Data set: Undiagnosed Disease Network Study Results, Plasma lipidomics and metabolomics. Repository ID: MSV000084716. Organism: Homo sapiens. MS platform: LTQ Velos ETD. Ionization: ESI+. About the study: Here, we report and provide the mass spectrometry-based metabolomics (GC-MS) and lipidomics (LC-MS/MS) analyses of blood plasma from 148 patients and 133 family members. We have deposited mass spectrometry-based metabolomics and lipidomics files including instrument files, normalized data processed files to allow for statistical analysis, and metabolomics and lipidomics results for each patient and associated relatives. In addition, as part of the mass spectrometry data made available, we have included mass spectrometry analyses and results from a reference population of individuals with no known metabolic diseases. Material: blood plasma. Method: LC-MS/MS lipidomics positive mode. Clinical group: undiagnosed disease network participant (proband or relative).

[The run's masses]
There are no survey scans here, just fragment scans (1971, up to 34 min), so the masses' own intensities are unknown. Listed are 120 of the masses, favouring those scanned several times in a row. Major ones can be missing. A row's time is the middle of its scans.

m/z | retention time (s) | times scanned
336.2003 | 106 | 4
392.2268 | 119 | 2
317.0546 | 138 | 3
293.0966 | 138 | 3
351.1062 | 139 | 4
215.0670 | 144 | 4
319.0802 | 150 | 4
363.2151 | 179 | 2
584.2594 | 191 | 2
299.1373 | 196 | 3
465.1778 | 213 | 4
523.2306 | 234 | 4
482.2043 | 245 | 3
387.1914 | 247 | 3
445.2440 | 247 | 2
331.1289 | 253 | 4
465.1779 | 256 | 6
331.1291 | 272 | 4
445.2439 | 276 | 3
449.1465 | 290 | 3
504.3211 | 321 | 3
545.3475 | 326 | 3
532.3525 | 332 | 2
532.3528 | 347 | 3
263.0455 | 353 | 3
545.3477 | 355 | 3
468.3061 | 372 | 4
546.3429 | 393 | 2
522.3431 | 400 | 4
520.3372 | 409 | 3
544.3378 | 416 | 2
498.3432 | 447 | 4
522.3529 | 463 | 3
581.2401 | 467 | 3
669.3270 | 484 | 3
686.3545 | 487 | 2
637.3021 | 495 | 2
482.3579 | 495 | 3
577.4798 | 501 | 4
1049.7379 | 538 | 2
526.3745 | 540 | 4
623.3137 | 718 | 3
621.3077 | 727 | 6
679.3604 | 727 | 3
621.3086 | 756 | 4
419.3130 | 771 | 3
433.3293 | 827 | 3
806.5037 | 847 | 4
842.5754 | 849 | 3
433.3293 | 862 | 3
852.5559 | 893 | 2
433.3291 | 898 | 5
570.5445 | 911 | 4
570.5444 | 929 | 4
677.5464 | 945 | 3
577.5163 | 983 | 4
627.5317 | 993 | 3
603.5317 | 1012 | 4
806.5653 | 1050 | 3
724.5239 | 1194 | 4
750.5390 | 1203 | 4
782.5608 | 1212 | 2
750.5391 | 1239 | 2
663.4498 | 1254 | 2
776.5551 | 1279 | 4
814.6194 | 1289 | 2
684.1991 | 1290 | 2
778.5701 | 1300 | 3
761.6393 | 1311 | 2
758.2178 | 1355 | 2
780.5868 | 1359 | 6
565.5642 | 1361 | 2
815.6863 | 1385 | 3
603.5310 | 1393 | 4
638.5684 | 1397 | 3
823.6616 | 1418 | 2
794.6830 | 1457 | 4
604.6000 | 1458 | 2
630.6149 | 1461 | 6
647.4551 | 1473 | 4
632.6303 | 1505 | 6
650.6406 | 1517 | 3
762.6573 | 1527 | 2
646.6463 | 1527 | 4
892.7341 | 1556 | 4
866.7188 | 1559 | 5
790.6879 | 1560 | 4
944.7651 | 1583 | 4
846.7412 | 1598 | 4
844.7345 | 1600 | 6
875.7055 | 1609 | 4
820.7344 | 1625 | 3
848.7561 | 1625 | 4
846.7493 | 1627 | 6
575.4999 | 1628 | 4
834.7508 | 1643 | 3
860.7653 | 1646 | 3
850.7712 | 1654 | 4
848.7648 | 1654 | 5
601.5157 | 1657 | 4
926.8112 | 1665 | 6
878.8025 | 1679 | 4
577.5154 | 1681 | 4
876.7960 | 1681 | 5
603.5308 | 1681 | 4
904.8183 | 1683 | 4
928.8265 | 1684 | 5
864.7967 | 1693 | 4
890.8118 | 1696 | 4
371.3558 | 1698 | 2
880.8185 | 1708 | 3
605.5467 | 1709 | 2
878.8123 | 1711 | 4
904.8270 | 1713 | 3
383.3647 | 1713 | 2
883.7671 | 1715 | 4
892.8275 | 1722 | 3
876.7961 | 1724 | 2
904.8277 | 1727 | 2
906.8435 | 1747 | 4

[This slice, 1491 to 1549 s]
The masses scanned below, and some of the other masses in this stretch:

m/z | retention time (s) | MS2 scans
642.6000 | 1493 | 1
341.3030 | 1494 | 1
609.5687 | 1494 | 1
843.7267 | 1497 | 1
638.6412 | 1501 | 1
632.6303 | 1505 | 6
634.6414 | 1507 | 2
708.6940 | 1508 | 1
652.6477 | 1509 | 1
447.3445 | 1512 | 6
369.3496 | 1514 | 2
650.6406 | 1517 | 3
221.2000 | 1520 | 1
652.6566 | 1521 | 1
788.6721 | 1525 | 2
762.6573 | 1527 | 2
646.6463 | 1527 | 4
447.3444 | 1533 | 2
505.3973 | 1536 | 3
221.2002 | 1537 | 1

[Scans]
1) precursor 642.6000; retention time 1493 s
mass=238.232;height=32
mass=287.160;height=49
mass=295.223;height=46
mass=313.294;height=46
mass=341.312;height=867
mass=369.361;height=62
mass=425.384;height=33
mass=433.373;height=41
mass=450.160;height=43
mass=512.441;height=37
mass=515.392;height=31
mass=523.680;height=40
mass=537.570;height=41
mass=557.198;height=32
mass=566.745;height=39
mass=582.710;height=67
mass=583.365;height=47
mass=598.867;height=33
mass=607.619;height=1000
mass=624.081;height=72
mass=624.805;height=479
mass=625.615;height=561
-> Tentative composition C39H80NO5+. This scan alone may not settle the call. Much of the strong signal is not assigned to this ion.

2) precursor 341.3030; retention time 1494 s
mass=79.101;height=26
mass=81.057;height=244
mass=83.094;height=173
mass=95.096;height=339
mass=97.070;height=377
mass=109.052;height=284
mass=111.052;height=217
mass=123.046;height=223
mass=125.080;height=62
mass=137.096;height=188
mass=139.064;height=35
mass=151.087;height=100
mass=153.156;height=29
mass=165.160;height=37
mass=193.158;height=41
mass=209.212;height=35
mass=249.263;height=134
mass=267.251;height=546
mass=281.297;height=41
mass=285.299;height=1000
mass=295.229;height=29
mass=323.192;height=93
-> Tentative composition C21H41O3+. This scan alone may not settle the call. Much of the strong signal is not assigned to this ion.

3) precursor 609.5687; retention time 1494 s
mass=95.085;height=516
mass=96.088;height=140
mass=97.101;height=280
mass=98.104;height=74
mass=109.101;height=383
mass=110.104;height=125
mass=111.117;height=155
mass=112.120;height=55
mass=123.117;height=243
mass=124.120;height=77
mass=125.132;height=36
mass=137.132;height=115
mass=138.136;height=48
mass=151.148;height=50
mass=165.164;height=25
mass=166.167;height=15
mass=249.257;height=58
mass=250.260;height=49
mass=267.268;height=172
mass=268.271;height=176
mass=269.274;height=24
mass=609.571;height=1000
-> Tentative composition C39H75O4+. The selected precursor is its M+2 isotope peak. Confidence 0.51.

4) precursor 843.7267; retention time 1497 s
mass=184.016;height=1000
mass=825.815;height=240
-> C49H100N2O6P+; most likely C49H99N2O6P as [M+H]+. No structure assigned. Confidence 0.78. Likely class: Sphingolipids.
Annotated peaks:
184.016 = C7H7NO3P+

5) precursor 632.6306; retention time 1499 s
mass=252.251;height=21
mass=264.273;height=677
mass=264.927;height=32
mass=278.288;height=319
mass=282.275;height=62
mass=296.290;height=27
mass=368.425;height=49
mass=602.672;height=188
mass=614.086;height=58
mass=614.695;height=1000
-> Tentative composition C42H82NO2+. This scan alone may not settle the call. Much of the strong signal is not assigned to this ion.

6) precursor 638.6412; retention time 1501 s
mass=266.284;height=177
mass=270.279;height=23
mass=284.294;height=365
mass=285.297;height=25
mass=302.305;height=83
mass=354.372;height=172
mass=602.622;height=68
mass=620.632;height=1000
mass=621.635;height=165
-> Likely the lipid Cer 41:0;O2 (C41H83NO3, [M+H]+). Confidence 0.82.
Annotated peaks:
620.632 = C41H82NO2+ (H2O lost)
602.622 = C41H80NO+ (2 H2O lost)
354.372 = C23H48NO+
302.305 = C18H40NO2+
284.294 = C18H38NO+
266.284 = C18H36N+

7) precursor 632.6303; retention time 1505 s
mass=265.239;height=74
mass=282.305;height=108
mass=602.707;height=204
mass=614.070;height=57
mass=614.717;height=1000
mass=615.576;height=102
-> Reads as inorganic or metal-containing ion. Confidence 0.80.

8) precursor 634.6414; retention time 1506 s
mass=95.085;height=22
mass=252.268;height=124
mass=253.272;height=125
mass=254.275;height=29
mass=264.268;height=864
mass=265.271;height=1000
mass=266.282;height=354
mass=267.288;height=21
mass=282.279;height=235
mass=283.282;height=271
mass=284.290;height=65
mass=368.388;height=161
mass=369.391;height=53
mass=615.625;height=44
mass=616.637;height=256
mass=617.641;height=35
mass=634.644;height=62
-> Reads as inorganic or metal-containing ion. This scan alone may not settle the call. Confidence 0.54.

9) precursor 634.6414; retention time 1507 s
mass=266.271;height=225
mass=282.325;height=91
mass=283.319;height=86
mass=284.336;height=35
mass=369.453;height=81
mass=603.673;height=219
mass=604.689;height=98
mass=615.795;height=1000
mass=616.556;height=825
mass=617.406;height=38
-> Reads as inorganic or metal-containing ion. This scan alone may not settle the call. Confidence 0.70.

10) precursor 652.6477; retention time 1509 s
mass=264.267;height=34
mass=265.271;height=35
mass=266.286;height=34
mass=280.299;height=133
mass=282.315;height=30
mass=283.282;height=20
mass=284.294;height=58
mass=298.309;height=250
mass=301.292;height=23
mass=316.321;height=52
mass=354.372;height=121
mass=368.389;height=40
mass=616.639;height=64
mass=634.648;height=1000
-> Tentative composition C42H84NO3+. The selected precursor is its M+2 isotope peak.

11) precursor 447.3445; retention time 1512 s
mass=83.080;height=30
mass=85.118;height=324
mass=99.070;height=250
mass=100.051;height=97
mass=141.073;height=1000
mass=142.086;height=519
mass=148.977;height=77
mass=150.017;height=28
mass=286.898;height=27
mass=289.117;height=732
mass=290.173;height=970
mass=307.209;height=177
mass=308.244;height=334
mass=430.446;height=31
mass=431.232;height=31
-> Tentative composition C28H47O4+. This scan alone may not settle the call. Much of the strong signal is not assigned to this ion.

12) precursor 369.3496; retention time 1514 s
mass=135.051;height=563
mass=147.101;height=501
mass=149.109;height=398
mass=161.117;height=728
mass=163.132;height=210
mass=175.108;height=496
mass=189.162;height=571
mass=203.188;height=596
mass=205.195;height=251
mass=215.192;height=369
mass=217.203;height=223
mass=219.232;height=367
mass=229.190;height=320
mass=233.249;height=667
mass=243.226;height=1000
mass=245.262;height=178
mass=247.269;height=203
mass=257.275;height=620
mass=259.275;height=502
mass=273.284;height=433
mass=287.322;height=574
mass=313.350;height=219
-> The ion is C27H45+. This scan alone may not settle the call. Much of the strong signal is not assigned to this ion.

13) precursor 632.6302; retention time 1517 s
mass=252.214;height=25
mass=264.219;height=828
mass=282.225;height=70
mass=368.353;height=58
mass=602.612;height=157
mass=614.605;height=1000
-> The ion is C42H82NO2+. This scan alone may not settle the call.

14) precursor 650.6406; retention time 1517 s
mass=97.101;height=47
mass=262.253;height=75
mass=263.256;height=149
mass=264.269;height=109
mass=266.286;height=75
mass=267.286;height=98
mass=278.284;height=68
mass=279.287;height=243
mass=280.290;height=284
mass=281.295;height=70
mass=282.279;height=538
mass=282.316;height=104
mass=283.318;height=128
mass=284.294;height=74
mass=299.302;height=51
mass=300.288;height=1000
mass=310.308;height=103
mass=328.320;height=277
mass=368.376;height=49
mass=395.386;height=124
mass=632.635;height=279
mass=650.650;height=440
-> C42H84NO3+; most likely C42H85NO4 as [M+H-H2O]+. No structure assigned. Confidence 0.74. Likely class: Sphingolipids.
Annotated peaks:
650.650 = C42H84NO3+ (precursor)
395.386 = C26H51O2+
328.320 = C20H42NO2+
300.288 = C18H38NO2+
284.294 = C18H38NO+
282.316 = C19H40N+
282.279 = C18H36NO+
278.284 = C19H36N+
264.269 = C18H34N+
262.253 = C18H32N+
97.101 = C7H13+

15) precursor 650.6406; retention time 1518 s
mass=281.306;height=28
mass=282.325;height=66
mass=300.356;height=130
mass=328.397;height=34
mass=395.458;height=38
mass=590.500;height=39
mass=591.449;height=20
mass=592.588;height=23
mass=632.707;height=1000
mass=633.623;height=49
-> Tentative composition C42H84NO3+. Another ion of the same compound would help confirm this. Much of the strong signal is not assigned to this ion.

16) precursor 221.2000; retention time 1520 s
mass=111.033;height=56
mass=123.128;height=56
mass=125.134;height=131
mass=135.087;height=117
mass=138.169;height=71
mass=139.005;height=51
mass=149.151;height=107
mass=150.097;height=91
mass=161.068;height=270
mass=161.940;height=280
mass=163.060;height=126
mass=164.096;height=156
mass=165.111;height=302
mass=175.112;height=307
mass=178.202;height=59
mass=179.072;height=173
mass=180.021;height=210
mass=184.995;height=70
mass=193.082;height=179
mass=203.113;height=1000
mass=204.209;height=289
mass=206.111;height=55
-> No confident formula. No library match.

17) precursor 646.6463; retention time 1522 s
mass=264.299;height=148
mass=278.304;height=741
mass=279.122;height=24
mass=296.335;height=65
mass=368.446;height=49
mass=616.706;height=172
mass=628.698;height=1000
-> The ion is C43H84NO2+. This scan alone may not settle the call. Much of the strong signal is not assigned to this ion.

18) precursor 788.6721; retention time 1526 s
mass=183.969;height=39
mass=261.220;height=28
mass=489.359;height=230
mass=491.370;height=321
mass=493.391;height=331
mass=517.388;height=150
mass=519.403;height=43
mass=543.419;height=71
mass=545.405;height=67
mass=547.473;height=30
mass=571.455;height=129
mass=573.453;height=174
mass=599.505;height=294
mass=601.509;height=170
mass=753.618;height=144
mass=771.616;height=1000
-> Tentative composition C49H90NO6+. This scan alone may not settle the call.

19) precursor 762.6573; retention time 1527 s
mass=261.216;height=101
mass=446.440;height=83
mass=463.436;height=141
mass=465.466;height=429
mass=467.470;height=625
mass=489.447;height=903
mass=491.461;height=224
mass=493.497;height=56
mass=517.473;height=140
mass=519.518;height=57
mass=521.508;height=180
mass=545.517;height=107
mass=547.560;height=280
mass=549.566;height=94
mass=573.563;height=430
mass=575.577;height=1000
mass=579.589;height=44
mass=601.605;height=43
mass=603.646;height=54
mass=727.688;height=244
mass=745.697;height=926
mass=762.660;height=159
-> Tentative composition C47H88NO6+. This scan alone may not settle the call.

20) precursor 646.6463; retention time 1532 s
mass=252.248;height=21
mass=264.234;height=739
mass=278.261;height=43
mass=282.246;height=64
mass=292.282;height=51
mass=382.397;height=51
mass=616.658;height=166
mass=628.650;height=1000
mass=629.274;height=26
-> The ion is C43H84NO2+. This scan alone may not settle the call. Much of the strong signal is not assigned to this ion.

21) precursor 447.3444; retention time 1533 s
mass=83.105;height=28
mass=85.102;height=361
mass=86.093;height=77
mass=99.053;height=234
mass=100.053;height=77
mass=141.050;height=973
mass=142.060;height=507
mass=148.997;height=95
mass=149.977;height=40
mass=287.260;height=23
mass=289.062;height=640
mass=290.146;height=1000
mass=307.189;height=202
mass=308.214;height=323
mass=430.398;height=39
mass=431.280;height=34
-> Tentative composition C28H47O4+. Much of the strong signal is not assigned to this ion.

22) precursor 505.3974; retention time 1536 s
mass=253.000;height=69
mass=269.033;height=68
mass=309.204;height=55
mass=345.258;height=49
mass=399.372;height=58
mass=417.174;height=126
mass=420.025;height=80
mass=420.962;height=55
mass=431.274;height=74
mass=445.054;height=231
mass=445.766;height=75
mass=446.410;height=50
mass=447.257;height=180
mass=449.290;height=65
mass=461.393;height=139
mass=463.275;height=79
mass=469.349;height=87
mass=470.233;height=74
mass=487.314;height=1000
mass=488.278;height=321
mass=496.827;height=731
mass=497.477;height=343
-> Tentative composition C30H53N2O4+. This scan alone may not settle the call. Much of the strong signal is not assigned to this ion.

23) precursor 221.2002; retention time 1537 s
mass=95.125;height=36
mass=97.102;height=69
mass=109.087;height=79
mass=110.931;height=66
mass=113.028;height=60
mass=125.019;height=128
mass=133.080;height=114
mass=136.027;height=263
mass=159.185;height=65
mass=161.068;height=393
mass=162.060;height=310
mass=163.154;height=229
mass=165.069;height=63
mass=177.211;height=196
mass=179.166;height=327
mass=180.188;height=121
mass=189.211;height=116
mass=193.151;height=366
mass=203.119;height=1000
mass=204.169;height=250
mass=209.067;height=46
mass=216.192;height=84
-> Neutral losses: CO2 to 177.211. Small ions: 159.185 C9H23N2+. No confident formula. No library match.

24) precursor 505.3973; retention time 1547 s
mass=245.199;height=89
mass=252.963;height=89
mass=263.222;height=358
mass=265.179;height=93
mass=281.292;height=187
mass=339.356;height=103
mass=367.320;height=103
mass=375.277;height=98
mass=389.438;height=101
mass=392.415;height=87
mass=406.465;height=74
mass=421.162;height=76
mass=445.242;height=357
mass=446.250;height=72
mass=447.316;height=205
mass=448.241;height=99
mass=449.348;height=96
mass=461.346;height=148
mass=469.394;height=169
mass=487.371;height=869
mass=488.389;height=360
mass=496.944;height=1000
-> Tentative composition C30H53N2O4+. This scan alone may not settle the call.

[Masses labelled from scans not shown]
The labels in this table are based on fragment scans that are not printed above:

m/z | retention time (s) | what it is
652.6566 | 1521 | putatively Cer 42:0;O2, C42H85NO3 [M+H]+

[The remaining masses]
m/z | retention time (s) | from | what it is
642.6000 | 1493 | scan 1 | tentatively C39H80NO5+ (the spectrum may be mixed)
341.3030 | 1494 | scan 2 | tentatively C21H41O3+ (the spectrum may be mixed)
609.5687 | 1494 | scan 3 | perhaps an isotope peak of C39H75O4+
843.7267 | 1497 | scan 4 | probably C49H99N2O6P [M+H]+
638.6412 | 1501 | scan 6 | likely Cer 41:0;O2, C41H83NO3 [M+H]+
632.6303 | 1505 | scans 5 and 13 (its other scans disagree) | tentatively C42H82NO2+ (the spectrum may be mixed)
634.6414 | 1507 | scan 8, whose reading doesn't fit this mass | unassigned
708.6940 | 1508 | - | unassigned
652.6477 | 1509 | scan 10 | perhaps an isotope peak of C42H84NO3+
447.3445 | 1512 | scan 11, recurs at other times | tentatively C28H47O4+ (the spectrum may be mixed) (perhaps background, or a peak's tail)
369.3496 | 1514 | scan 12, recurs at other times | probably C27H45+ (the spectrum may be mixed) (perhaps background, or a peak's tail)
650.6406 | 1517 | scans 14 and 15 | probably C42H85NO4 [M+H-H2O]+
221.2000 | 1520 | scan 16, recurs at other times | unassigned (perhaps background, or a peak's tail)
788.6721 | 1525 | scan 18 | tentatively C49H90NO6+
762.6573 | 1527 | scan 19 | tentatively C47H88NO6+
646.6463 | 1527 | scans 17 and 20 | probably C43H84NO2+ (the spectrum may be mixed)
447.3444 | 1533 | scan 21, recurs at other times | tentatively C28H47O4+ (the spectrum may be mixed) (perhaps background, or a peak's tail)
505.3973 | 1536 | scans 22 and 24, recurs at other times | tentatively C30H53N2O4+ (the spectrum may be mixed) (perhaps background, or a peak's tail)
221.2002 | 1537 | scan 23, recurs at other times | unassigned (perhaps background, or a peak's tail)